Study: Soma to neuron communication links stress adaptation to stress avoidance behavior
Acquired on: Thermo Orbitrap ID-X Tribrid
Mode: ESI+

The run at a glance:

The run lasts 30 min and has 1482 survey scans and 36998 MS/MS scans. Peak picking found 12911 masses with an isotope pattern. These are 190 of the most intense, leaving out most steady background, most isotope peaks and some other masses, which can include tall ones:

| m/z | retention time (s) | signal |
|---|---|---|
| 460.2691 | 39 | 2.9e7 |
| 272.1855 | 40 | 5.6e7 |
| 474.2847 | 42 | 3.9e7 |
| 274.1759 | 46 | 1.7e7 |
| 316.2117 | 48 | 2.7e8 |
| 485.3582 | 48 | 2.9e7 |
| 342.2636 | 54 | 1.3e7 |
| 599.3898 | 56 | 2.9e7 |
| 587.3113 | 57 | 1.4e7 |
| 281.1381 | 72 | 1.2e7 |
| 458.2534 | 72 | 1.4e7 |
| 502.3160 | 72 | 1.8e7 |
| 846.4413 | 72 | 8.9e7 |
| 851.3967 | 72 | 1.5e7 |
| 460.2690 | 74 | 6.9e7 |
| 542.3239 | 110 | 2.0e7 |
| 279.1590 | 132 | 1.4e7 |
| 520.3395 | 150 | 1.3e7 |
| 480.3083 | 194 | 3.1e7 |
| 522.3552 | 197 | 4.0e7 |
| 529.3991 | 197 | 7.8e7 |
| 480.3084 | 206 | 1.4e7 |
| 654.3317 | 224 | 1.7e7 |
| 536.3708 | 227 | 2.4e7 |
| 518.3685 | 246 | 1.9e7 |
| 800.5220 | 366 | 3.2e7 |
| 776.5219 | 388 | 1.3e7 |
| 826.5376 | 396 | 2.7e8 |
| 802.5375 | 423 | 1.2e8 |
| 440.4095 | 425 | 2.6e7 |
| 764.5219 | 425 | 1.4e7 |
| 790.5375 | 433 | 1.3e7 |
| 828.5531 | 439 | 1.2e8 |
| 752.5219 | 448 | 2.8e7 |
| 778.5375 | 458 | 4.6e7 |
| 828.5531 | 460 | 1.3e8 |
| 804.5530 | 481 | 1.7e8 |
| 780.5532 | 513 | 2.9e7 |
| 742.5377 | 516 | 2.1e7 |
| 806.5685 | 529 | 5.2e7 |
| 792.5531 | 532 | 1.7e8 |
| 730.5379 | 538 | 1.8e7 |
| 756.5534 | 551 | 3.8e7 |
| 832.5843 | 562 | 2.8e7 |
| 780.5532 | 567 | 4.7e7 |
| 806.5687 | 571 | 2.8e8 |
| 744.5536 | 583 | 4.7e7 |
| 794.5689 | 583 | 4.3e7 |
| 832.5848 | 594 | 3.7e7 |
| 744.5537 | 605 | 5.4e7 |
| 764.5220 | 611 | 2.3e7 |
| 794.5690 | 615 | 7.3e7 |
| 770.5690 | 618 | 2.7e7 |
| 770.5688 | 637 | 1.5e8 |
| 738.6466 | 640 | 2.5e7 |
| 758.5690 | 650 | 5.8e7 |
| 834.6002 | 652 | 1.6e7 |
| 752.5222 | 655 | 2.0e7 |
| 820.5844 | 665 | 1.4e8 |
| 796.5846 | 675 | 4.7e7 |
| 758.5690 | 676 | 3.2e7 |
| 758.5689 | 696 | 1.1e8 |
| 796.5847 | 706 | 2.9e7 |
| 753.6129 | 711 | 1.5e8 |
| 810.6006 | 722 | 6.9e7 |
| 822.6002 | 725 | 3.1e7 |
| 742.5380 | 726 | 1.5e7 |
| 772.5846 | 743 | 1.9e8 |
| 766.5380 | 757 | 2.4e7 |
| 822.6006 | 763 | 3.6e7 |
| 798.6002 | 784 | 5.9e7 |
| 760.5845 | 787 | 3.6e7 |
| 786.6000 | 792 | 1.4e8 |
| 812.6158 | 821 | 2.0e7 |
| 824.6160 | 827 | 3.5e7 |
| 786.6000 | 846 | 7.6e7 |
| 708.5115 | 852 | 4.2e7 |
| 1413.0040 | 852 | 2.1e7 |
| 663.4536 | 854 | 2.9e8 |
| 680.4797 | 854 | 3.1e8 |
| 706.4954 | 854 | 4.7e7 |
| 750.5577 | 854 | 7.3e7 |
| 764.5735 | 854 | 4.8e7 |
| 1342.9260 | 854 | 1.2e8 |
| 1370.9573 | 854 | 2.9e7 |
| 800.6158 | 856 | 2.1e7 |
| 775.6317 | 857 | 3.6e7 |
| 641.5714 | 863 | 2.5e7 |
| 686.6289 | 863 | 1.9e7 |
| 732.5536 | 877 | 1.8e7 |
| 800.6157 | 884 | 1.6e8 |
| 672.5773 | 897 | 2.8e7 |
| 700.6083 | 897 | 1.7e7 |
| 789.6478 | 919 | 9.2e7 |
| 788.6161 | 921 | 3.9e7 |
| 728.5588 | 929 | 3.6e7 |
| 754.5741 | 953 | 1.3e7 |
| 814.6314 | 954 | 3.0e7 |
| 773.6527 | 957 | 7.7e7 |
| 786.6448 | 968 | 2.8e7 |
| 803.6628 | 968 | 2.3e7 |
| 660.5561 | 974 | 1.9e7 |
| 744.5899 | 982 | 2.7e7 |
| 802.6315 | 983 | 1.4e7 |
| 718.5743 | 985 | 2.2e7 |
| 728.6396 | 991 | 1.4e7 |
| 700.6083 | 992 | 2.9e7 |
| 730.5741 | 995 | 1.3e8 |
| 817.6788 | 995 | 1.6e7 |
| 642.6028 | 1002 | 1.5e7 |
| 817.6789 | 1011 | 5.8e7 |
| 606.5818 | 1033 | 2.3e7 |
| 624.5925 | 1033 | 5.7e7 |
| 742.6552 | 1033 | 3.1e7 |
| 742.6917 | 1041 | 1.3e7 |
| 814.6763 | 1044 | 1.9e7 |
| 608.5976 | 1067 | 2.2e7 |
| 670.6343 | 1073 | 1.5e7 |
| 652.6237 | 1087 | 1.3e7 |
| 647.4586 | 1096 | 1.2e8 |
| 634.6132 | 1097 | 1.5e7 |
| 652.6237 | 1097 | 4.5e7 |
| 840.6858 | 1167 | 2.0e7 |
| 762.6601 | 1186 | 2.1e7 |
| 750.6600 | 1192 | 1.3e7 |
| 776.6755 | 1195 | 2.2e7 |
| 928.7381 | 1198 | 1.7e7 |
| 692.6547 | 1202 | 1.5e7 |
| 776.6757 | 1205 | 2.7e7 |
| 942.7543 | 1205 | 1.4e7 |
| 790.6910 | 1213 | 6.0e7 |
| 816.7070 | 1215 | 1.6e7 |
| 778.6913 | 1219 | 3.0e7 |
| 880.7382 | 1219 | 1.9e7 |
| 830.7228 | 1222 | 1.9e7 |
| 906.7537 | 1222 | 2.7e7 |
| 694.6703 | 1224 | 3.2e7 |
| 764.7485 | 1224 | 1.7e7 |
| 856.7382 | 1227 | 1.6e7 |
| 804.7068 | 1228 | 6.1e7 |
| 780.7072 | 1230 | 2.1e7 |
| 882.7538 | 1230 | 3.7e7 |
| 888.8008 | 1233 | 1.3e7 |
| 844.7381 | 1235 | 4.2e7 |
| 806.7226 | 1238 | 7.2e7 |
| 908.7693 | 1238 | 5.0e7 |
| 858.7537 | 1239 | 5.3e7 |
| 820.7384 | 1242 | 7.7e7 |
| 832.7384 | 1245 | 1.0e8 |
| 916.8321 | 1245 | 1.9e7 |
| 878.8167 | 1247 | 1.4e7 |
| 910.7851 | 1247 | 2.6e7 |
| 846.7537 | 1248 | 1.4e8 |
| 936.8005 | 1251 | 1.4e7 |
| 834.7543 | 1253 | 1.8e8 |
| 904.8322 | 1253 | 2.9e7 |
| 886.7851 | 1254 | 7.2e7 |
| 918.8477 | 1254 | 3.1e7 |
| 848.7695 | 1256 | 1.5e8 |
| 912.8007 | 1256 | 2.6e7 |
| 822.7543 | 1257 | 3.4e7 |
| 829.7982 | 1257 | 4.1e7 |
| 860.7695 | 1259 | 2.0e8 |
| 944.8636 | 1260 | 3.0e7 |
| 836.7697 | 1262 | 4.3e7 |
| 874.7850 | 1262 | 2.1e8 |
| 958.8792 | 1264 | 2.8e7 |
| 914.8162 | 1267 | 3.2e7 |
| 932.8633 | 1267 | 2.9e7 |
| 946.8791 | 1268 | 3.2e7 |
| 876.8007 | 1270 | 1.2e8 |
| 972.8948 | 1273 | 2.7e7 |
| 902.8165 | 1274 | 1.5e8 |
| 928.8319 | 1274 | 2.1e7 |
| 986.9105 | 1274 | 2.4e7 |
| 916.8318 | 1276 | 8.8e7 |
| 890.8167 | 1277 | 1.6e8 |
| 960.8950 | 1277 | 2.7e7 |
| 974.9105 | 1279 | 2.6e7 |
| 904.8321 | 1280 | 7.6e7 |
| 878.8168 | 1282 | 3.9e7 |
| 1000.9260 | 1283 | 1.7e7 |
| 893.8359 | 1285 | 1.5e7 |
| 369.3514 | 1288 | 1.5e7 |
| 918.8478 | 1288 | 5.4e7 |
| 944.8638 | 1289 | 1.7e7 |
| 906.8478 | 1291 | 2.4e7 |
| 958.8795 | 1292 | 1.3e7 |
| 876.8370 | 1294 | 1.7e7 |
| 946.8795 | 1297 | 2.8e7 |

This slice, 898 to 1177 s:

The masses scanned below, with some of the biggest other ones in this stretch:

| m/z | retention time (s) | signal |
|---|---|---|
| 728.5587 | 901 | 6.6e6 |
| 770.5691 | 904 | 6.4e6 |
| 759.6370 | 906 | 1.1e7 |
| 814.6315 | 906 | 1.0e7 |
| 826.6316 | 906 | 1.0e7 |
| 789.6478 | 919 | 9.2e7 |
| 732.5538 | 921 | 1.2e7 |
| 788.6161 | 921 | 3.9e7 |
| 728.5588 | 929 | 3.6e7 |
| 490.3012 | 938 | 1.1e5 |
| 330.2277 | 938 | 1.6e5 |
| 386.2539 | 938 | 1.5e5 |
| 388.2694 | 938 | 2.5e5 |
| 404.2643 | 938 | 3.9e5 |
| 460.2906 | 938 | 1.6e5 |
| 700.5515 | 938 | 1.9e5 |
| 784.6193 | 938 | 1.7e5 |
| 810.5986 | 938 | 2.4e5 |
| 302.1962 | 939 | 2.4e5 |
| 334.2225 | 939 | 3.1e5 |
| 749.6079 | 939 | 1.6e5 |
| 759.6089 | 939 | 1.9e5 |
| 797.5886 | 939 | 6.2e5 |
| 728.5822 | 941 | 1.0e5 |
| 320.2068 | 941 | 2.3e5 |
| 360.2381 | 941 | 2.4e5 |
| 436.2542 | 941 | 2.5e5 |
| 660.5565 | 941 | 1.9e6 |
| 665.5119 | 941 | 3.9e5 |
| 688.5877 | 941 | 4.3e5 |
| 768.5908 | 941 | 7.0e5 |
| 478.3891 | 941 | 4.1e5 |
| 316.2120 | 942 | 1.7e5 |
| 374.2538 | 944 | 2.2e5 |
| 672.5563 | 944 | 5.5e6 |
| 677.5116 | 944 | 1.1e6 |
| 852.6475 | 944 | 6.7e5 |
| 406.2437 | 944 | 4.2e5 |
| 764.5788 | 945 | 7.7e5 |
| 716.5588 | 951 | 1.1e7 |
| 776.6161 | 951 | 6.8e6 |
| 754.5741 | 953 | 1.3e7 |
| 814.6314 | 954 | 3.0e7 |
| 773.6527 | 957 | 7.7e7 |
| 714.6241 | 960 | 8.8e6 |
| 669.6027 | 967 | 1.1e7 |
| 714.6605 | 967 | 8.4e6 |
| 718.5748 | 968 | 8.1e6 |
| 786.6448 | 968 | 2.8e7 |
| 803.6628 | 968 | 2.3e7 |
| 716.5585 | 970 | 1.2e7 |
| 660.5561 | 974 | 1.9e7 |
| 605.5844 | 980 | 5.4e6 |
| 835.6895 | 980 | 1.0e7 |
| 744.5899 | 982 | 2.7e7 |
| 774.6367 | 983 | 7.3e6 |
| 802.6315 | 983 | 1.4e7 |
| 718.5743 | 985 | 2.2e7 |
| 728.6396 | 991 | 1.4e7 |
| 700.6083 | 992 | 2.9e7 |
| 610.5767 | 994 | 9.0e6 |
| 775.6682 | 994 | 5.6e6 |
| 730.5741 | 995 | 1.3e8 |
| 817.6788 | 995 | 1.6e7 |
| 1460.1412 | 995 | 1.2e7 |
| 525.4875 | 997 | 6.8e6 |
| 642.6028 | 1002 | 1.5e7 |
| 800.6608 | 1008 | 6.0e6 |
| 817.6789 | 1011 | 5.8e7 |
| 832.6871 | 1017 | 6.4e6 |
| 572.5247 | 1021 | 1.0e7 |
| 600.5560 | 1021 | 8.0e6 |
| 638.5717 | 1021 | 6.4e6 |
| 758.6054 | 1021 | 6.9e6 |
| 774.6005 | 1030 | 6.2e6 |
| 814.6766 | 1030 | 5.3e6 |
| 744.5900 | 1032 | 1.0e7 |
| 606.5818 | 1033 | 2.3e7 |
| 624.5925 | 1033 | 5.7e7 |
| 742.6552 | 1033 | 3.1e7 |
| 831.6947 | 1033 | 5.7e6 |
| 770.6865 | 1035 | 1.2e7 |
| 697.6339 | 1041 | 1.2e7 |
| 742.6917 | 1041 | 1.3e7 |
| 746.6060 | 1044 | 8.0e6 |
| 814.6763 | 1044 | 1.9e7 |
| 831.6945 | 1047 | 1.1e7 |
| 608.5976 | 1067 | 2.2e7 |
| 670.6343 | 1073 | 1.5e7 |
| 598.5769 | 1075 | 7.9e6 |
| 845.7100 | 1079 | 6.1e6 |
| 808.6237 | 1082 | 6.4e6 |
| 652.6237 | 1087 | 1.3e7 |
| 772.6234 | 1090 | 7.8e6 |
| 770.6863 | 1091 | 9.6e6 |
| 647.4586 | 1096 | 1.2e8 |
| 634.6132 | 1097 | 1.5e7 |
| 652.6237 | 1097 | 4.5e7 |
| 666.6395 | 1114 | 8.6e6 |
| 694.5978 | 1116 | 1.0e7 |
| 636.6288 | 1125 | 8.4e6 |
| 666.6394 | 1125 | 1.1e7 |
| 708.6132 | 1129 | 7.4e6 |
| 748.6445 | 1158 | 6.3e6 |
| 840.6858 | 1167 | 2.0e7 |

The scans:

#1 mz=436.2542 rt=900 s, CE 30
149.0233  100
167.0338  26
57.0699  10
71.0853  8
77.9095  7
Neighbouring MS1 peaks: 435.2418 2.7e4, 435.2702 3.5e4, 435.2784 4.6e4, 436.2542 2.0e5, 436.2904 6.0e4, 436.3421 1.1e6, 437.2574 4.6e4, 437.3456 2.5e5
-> Small ions: 71.0853 C5H11+, 57.0699 C4H9+. No formula scored well. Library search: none. The spectrum may be mixed.

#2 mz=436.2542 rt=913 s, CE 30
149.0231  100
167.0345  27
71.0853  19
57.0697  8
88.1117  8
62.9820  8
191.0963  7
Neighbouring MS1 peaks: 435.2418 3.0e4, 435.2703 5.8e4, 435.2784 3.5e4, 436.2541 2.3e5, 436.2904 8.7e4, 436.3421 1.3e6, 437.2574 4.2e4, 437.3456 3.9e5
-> Small ions: 88.1117 C5H14N+, 71.0853 C5H11+, 57.0697 C4H9+. No formula scored well. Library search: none. The spectrum may be mixed.

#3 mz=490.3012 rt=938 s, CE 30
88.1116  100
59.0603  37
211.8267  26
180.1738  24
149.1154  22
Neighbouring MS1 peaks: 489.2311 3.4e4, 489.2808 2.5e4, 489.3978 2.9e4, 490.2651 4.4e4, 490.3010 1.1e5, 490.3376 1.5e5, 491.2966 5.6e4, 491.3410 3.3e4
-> Small ions: 88.1116 C5H14N+, 59.0603 C2H7N2+. No formula scored well. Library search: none. The spectrum may be mixed.

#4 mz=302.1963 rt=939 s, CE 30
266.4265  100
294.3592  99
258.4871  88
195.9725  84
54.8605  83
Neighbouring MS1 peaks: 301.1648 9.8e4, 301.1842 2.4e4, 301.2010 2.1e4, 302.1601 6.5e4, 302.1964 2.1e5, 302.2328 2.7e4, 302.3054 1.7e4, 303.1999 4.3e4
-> Ion formula C15H28NO5+; adduct and structure open. A better scan would help confirm this. Some main peaks are unassigned, so the spectrum may be mixed.

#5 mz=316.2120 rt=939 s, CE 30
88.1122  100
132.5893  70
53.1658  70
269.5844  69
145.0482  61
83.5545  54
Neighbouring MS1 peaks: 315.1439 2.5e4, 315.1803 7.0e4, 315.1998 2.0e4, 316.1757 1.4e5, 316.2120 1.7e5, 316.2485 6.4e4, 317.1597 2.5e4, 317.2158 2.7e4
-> Tentative composition C16H30NO5+. A better scan would help confirm this. Some main peaks are unassigned, so the spectrum may be mixed. The spectrum may be mixed.

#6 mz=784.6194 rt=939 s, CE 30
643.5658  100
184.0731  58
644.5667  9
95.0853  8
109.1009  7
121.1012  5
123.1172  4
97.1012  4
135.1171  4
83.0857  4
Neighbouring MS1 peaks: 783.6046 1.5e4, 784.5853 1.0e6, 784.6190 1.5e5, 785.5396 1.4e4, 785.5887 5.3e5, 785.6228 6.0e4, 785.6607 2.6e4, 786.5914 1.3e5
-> Small ions: 121.1012 C9H13+, 109.1009 C8H13+, 95.0853 C7H11+. No formula scored well. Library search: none. The spectrum may be mixed.

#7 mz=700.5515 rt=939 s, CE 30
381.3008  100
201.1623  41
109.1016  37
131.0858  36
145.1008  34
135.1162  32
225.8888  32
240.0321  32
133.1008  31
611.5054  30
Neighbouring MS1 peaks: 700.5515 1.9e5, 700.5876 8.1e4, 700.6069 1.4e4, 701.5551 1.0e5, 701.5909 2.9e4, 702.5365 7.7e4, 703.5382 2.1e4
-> Tentative composition C43H74NO6+.

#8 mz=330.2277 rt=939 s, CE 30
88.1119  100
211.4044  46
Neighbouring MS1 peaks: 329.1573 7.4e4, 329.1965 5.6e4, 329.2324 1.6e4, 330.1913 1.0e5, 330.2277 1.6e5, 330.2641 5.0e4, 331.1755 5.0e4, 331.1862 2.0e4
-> Tentative composition C17H32NO5+. A better scan would help confirm this. (p = 0.88) The spectrum may be mixed.
Chance of each structure for C17H28O5 [M+NH4]+: Arteether, CCOC1OC2OC3(C)CCC4C(C)CCC(C1C)C24OO3: 0.21; other: 0.79
Fragment ions: m/z 88.1119 C5H14N+

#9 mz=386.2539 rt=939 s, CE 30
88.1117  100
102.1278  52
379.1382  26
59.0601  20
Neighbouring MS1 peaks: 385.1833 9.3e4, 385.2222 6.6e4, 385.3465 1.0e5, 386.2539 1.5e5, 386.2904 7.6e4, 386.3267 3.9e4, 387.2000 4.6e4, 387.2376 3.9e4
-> Tentative composition C20H36NO6+. A better scan would help confirm this. (p = 0.71) The spectrum may be mixed.
Fragment ions: m/z 102.1278 C6H16N+; m/z 88.1117 C5H14N+

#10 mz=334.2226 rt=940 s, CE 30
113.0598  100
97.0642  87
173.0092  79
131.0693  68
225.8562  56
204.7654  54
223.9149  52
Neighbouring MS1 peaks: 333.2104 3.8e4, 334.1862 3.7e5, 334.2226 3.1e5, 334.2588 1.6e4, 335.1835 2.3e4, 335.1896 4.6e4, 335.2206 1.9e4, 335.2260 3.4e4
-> Ion formula C16H32NO6+; adduct and structure open. A better scan would help confirm this. (p = 0.91) The spectrum may be mixed.
Fragment ions: m/z 131.0693 C6H11O3+; m/z 113.0598 C6H9O2+; m/z 97.0642 C6H9O+

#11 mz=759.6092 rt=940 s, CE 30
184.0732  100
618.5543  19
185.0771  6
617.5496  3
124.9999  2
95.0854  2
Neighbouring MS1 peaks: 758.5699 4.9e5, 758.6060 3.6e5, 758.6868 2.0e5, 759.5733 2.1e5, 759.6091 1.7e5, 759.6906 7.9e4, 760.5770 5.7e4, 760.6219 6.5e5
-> Tentative composition C43H85NO7P+. The spectrum may be mixed.

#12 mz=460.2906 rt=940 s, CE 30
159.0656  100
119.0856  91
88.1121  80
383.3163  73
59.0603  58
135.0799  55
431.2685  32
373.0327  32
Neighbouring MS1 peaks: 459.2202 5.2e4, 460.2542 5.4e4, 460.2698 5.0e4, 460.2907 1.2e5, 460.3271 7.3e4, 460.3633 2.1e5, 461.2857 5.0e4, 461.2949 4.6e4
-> Tentative composition C23H42NO8+. The call may need more than this one scan. (p = 0.66) The spectrum may be mixed.
Fragment ions: m/z 159.0656 C7H11O4+; m/z 135.0799 C9H11O+; m/z 119.0856 C9H11+

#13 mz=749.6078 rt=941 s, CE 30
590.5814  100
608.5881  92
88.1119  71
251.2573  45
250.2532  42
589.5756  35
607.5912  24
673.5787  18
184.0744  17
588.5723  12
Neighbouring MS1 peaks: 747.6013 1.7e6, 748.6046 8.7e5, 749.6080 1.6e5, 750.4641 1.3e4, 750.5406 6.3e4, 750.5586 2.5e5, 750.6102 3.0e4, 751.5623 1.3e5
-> Tentative composition C41H84N2O7P+. What was isolated is the M+2 isotope of that ion. (p = 0.82)

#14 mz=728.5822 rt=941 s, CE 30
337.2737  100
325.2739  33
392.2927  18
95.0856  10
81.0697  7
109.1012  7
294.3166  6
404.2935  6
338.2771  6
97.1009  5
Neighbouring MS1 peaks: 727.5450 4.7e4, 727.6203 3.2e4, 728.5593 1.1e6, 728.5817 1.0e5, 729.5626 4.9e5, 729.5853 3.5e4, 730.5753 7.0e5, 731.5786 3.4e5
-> Small ions: 109.1012 C8H13+, 97.1009 C7H13+, 95.0856 C7H11+, 81.0697 C6H9+. No formula scored well. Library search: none. The spectrum may be mixed.

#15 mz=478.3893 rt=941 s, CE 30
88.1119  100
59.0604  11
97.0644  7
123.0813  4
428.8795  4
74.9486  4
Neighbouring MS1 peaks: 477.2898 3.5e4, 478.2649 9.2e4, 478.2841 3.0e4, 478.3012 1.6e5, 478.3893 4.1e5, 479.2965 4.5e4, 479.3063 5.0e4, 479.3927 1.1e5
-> Tentative composition C29H52NO4+. (p = 0.76).
Fragment ions: m/z 97.0644 C6H9O+; m/z 88.1119 C5H14N+

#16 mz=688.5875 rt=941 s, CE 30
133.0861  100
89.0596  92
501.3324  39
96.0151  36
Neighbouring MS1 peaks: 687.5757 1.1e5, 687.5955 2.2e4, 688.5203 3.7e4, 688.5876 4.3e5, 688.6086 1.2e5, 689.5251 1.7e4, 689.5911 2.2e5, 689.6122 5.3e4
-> Tentative composition C43H78NO5+. (p = 0.54)

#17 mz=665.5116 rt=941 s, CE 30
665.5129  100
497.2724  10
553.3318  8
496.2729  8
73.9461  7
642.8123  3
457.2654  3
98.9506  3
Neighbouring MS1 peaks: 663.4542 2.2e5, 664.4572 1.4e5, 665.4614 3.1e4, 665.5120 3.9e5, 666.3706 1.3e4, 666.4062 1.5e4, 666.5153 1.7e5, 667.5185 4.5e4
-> Ion formula C41H70NaO5+; adduct and structure open. This ion alone may not settle the call.

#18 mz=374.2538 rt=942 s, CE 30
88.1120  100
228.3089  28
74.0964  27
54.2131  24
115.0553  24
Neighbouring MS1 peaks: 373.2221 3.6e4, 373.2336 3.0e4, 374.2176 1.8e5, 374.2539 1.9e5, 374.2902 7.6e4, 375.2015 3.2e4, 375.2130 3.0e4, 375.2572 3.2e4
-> Tentative composition C19H36NO6+. A better scan would help confirm this. (p = 0.88) The spectrum may be mixed.
Fragment ions: m/z 88.1120 C5H14N+; m/z 74.0964 C4H12N+

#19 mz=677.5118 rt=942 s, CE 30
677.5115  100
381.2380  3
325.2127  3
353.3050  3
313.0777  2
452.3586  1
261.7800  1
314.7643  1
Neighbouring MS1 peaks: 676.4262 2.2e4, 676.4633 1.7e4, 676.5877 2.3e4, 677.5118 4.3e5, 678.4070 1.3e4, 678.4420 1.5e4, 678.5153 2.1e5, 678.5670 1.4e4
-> Tentative composition C42H70NaO5+. This ion alone may not settle the call.

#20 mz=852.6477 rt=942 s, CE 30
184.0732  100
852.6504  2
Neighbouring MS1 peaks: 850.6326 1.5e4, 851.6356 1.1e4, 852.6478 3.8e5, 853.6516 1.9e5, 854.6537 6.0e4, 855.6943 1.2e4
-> Tentative composition C49H91NO8P+.
Fragment ions: m/z 852.6504 C49H91NO8P+ (precursor); m/z 184.0732 C5H15NO4P+

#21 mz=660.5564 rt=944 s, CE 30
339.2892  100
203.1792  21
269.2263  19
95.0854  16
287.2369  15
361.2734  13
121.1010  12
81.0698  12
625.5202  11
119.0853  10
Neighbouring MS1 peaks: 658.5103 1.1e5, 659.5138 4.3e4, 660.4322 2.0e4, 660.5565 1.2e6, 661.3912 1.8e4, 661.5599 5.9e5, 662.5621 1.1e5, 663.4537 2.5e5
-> Lipid: DG 18:1_20:4 (C41H70O5, [M+NH4]+). Chain lengths come from the fragments; sn-positions and double-bond positions are open.
Fragment ions: m/z 361.2734 C23H37O3+; m/z 339.2892 C21H39O3+; m/z 287.2369 C20H31O+; m/z 269.2263 C20H29+; m/z 203.1792 C15H23+; m/z 121.1010 C9H13+; m/z 119.0853 C9H11+; m/z 95.0854 C7H11+; m/z 81.0698 C6H9+

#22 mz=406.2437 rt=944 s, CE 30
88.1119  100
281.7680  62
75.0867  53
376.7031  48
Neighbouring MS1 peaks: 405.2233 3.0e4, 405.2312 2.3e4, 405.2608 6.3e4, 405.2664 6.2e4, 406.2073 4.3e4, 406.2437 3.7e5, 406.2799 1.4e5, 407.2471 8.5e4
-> Tentative composition C19H36NO8+. A better scan would help confirm this. Some main peaks are unassigned, so the spectrum may be mixed.

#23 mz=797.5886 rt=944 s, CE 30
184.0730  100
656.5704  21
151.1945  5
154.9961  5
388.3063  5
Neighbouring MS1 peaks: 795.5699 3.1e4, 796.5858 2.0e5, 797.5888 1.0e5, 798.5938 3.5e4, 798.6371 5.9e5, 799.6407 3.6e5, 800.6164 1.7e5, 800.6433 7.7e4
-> Ion formula C45H83NO8P+; adduct and structure open. (p = 0.95) Class: Glycerophospholipids. What was isolated is the M+1 isotope of that ion.

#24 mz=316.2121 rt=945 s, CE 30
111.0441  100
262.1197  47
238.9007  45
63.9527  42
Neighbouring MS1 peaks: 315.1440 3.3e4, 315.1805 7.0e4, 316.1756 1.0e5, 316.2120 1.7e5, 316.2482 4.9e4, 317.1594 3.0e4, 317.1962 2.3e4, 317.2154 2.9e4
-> Tentative composition C16H30NO5+. A better scan would help confirm this. Some main peaks are unassigned, so the spectrum may be mixed.

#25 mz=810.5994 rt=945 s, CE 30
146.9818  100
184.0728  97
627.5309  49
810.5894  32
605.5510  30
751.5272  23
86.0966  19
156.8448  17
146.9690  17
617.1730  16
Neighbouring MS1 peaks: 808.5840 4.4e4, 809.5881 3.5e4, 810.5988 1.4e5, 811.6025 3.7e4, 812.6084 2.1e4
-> Ion formula C44H86NNaO8P+; adduct and structure open. A better scan would help confirm this. (p = 0.93).
Fragment ions: m/z 810.5894 C44H86NNaO8P+ (precursor); m/z 627.5309 C39H72NaO4+; m/z 146.9818 C2H5NaO4P+; m/z 86.0966 C5H12N+

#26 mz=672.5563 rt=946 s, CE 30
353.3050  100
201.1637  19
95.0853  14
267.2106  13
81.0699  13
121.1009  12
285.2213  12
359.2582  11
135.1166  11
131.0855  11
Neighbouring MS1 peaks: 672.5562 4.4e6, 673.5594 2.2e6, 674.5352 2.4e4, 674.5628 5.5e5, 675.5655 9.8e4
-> [M+NH4]+ of DG 19:1_20:5, C42H70O5 (rule-based lipid annotation).
Fragment ions: m/z 359.2582 C23H35O3+; m/z 353.3050 C22H41O3+; m/z 285.2213 C20H29O+; m/z 267.2106 C20H27+; m/z 201.1637 C15H21+; m/z 135.1166 C10H15+; m/z 131.0855 C10H11+; m/z 121.1009 C9H13+; m/z 95.0853 C7H11+; m/z 81.0699 C6H9+

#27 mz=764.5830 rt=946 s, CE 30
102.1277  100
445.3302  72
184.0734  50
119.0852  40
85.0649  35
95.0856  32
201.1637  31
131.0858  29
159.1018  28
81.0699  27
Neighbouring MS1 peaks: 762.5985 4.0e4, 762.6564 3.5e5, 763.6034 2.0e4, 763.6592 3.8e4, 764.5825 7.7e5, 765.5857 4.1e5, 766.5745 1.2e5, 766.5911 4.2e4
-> Small ions: 119.0852 C9H11+, 102.1277 C6H16N+, 95.0856 C7H11+, 85.0649 C5H9O+, 81.0699 C6H9+. No formula scored well. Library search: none.

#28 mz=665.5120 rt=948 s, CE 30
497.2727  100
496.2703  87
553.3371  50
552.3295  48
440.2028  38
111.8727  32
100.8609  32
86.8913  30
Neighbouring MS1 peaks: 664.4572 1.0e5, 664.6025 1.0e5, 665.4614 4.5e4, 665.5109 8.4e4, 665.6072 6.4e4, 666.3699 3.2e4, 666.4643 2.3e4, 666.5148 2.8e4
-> Appears at about the same time as scan 21, and together they fit one molecule, C41H70O5, as [M+NH4]+ there and [M+Na]+ here. So this ion is probably C41H70NaO5+.

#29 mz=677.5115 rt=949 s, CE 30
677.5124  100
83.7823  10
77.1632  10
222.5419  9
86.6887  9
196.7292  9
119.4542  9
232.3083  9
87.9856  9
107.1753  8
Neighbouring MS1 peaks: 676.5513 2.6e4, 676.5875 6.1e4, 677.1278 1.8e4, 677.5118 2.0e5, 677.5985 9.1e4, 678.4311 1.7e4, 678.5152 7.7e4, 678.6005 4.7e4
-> Comes out with scan 26, and the two masses fit one molecule, C42H70O5, as [M+NH4]+ there and [M+Na]+ here. That would make the ion C42H70NaO5+.

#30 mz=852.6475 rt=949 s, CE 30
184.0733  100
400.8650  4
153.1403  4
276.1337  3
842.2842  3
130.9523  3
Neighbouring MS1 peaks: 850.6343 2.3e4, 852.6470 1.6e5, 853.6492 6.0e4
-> Tentative composition C49H91NO8P+. (p = 0.84).
Fragment ions: m/z 184.0733 C5H15NO4P+

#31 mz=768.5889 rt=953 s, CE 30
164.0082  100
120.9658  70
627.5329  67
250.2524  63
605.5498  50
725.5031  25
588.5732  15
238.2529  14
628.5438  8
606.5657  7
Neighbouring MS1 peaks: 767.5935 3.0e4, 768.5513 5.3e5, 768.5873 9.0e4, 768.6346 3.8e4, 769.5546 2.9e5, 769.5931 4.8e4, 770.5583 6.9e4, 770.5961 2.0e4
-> Ion formula C44H83NO7P+; adduct and structure open. A better scan would help confirm this. (p = 0.91) The spectrum may be mixed.
Fragment ions: m/z 627.5329 C41H71O4+; m/z 605.5498 C39H73O4+; m/z 250.2524 C17H32N+; m/z 238.2529 C16H32N+

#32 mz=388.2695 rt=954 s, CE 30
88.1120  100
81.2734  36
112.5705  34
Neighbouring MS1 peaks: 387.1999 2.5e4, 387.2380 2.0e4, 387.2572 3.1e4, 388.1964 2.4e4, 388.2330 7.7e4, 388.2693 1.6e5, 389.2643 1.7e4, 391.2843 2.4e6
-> Tentative composition C20H38NO6+. This ion alone may not settle the call. (p = 0.76).
Fragment ions: m/z 88.1120 C5H14N+

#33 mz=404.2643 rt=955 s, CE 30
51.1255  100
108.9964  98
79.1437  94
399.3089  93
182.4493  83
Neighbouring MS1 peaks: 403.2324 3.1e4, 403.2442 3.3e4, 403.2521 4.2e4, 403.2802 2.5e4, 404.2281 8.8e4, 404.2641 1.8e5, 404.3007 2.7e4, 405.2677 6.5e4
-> Tentative composition C20H38NO7+. This ion alone may not settle the call. Some main peaks are unassigned, so the spectrum may be mixed.

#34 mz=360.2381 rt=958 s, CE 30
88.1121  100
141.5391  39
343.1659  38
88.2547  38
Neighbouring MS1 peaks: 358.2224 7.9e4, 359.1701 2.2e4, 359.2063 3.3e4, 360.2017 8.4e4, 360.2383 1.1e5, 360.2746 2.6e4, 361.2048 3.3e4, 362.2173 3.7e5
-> Tentative composition C18H34NO6+. This ion alone may not settle the call. Some main peaks are unassigned, so the spectrum may be mixed.

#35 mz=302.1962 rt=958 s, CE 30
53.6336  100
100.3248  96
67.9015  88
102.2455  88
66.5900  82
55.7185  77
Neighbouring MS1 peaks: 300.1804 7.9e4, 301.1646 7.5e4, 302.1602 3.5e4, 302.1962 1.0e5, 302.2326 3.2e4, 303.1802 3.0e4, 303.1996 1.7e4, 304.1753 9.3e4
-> Tentative composition C15H28NO5+. A better scan would help confirm this. Some main peaks are unassigned, so the spectrum may be mixed.

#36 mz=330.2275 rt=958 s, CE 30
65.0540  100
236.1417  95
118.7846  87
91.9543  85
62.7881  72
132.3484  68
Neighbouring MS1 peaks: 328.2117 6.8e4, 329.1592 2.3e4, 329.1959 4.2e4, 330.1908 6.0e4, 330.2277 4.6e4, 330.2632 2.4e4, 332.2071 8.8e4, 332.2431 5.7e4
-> Tentative composition C17H32NO5+. A better scan would help confirm this. Some main peaks are unassigned, so the spectrum may be mixed. The spectrum may be mixed.

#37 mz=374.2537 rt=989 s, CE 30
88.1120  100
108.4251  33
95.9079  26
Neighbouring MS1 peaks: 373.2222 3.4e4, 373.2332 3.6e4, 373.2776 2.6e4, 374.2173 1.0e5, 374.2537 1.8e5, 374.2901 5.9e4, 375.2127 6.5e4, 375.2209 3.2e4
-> Tentative composition C19H36NO6+. A better scan would help confirm this. (p = 0.88) The spectrum may be mixed.
Fragment ions: m/z 88.1120 C5H14N+

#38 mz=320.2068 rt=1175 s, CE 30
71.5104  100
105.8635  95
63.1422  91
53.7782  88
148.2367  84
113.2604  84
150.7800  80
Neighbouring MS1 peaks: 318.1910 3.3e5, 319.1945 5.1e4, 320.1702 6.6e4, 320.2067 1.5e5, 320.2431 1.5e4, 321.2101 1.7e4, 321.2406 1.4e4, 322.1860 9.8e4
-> Tentative composition C15H30NO6+. This ion alone may not settle the call. Some main peaks are unassigned, so the spectrum may be mixed.

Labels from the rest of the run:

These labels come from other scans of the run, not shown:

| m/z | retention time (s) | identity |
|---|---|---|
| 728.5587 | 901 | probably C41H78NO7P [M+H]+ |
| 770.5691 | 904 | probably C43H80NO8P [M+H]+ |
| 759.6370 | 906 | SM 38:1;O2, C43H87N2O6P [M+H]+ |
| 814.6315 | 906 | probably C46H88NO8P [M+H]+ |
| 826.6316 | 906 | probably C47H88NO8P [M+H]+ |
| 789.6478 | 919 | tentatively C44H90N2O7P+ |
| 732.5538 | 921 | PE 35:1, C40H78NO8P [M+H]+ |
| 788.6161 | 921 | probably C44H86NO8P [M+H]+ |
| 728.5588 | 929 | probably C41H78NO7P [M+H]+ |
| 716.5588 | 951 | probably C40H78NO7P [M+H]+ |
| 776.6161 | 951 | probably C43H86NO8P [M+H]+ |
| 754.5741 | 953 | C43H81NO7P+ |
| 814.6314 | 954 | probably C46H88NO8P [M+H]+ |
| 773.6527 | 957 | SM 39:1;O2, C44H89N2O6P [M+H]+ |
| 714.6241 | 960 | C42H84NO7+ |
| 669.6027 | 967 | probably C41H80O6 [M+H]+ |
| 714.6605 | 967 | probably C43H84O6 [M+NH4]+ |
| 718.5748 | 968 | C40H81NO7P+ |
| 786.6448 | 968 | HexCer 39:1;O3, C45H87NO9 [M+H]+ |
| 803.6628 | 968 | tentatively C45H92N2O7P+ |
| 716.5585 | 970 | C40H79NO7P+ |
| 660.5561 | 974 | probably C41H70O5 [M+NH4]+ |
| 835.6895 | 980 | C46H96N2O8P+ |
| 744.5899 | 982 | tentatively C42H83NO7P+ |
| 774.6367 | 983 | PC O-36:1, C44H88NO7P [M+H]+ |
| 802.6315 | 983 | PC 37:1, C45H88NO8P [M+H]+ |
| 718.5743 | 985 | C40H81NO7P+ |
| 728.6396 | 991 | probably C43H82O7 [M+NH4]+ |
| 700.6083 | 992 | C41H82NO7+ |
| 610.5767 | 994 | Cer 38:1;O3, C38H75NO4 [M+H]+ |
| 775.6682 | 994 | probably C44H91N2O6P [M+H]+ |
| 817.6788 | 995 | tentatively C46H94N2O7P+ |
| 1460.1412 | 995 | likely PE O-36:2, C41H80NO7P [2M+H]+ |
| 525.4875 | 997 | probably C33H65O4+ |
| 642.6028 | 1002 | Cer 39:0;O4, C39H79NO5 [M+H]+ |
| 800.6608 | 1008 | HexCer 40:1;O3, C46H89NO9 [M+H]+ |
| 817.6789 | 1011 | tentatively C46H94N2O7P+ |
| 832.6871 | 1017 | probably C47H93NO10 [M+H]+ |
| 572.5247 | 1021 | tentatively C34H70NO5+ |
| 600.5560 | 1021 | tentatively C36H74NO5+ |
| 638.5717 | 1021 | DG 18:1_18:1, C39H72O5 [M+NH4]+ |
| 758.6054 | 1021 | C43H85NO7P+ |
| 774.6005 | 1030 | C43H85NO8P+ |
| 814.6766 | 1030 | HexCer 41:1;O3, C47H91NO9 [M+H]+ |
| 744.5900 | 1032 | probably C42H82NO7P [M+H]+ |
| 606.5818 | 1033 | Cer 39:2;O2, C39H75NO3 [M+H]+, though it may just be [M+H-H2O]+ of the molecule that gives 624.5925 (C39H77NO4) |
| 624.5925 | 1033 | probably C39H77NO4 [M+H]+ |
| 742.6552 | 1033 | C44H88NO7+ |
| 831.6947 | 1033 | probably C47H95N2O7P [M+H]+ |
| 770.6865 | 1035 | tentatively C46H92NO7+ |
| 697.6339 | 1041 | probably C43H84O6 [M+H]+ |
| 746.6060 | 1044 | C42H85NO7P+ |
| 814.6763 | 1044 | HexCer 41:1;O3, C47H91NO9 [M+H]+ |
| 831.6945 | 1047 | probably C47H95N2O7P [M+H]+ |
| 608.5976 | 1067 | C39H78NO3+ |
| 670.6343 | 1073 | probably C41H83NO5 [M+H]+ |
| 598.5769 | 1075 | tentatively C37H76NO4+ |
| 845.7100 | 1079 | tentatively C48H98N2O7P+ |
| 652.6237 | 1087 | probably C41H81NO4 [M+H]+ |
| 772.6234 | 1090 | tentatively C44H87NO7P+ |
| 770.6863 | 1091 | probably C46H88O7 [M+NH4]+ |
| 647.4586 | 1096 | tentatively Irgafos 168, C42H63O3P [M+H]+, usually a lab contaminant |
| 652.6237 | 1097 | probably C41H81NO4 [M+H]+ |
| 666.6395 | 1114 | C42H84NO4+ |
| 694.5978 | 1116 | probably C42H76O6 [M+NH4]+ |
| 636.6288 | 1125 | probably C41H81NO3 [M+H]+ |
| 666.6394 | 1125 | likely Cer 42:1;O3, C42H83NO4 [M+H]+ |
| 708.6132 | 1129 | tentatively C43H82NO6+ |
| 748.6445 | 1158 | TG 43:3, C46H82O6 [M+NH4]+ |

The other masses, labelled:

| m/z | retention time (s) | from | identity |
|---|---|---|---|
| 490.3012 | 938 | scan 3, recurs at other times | unlabelled (perhaps background, or a peak's tail) |
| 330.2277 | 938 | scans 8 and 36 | tentatively C17H32NO5+ (the spectrum may be mixed) |
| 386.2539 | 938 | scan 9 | tentatively C20H36NO6+ (the spectrum may be mixed) |
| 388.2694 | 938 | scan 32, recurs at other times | tentatively C20H38NO6+ (perhaps background, or a peak's tail) |
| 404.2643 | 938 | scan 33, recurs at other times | tentatively C20H38NO7+ (the spectrum may be mixed) (perhaps background, or a peak's tail) |
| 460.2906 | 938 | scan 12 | tentatively C23H42NO8+ (the spectrum may be mixed) |
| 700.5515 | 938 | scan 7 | tentatively C43H74NO6+ |
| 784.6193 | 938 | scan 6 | unlabelled |
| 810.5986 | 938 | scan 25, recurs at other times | probably C44H86NNaO8P+ (perhaps background, or a peak's tail) |
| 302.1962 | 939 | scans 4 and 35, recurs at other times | probably C15H28NO5+ (the spectrum may be mixed) (perhaps background, or a peak's tail) |
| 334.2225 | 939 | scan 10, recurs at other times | probably C16H32NO6+ (the spectrum may be mixed) (perhaps background, or a peak's tail) |
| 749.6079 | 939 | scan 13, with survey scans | probably an isotope peak of 747.6014 |
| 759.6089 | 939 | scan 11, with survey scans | probably an isotope peak of 757.5939 |
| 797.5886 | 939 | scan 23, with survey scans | probably an isotope peak of 796.5851 |
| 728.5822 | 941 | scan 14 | unlabelled |
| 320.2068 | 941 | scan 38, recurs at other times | tentatively C15H30NO6+ (the spectrum may be mixed) (perhaps background, or a peak's tail) |
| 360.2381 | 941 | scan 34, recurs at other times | tentatively C18H34NO6+ (the spectrum may be mixed) (perhaps background, or a peak's tail) |
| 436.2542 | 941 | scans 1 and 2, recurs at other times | unlabelled (perhaps background, or a peak's tail) |
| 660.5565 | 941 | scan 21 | DG 18:1_20:4, C41H70O5 [M+NH4]+ |
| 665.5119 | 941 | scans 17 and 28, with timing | probably [M+Na]+ of the molecule that gives 660.5565 (DG 18:1_20:4) |
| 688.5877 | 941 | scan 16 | tentatively C43H78NO5+ |
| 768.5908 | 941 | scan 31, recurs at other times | probably C44H83NO7P+ (the spectrum may be mixed) (perhaps background, or a peak's tail) |
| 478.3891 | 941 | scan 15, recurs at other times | tentatively C29H52NO4+ (perhaps background, or a peak's tail) |
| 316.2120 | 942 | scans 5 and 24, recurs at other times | tentatively C16H30NO5+ (the spectrum may be mixed) (perhaps background, or a peak's tail) |
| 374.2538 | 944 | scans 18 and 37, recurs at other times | tentatively C19H36NO6+ (the spectrum may be mixed) (perhaps background, or a peak's tail) |
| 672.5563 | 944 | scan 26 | DG 19:1_20:5, C42H70O5 [M+NH4]+ |
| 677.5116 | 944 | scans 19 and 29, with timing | probably [M+Na]+ of the molecule that gives 672.5563 (DG 19:1_20:5) |
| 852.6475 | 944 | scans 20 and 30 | tentatively C49H91NO8P+ |
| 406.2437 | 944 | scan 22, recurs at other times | tentatively C19H36NO8+ (the spectrum may be mixed) (perhaps background, or a peak's tail) |
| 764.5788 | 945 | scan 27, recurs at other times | unlabelled (perhaps background, or a peak's tail) |
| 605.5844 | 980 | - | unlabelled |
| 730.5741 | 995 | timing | probably [M+H]+ of the molecule that gives 1460.1412 (likely PE O-36:2) |
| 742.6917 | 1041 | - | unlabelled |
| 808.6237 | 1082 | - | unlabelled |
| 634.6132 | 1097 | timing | probably [M+H-H2O]+ of the molecule that gives 652.6237 (C41H81NO4) |
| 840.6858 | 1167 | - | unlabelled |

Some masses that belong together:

- At 941 s, 2 masses probably come from one molecule, DG 18:1_20:4 (C41H70O5): 660.5565 [M+NH4]+ and 665.5119 [M+Na]+.
- At 944 s, 2 masses probably come from one molecule, DG 19:1_20:5 (C42H70O5): 672.5563 [M+NH4]+ and 677.5116 [M+Na]+.
- At 995 s, 2 masses probably come from one molecule, likely PE O-36:2 (C41H80NO7P): 1460.1412 [2M+H]+ and 730.5741 [M+H]+.
- At 1097 s, 2 masses probably come from one molecule, C41H81NO4: 652.6237 [M+H]+ and 634.6132 [M+H-H2O]+.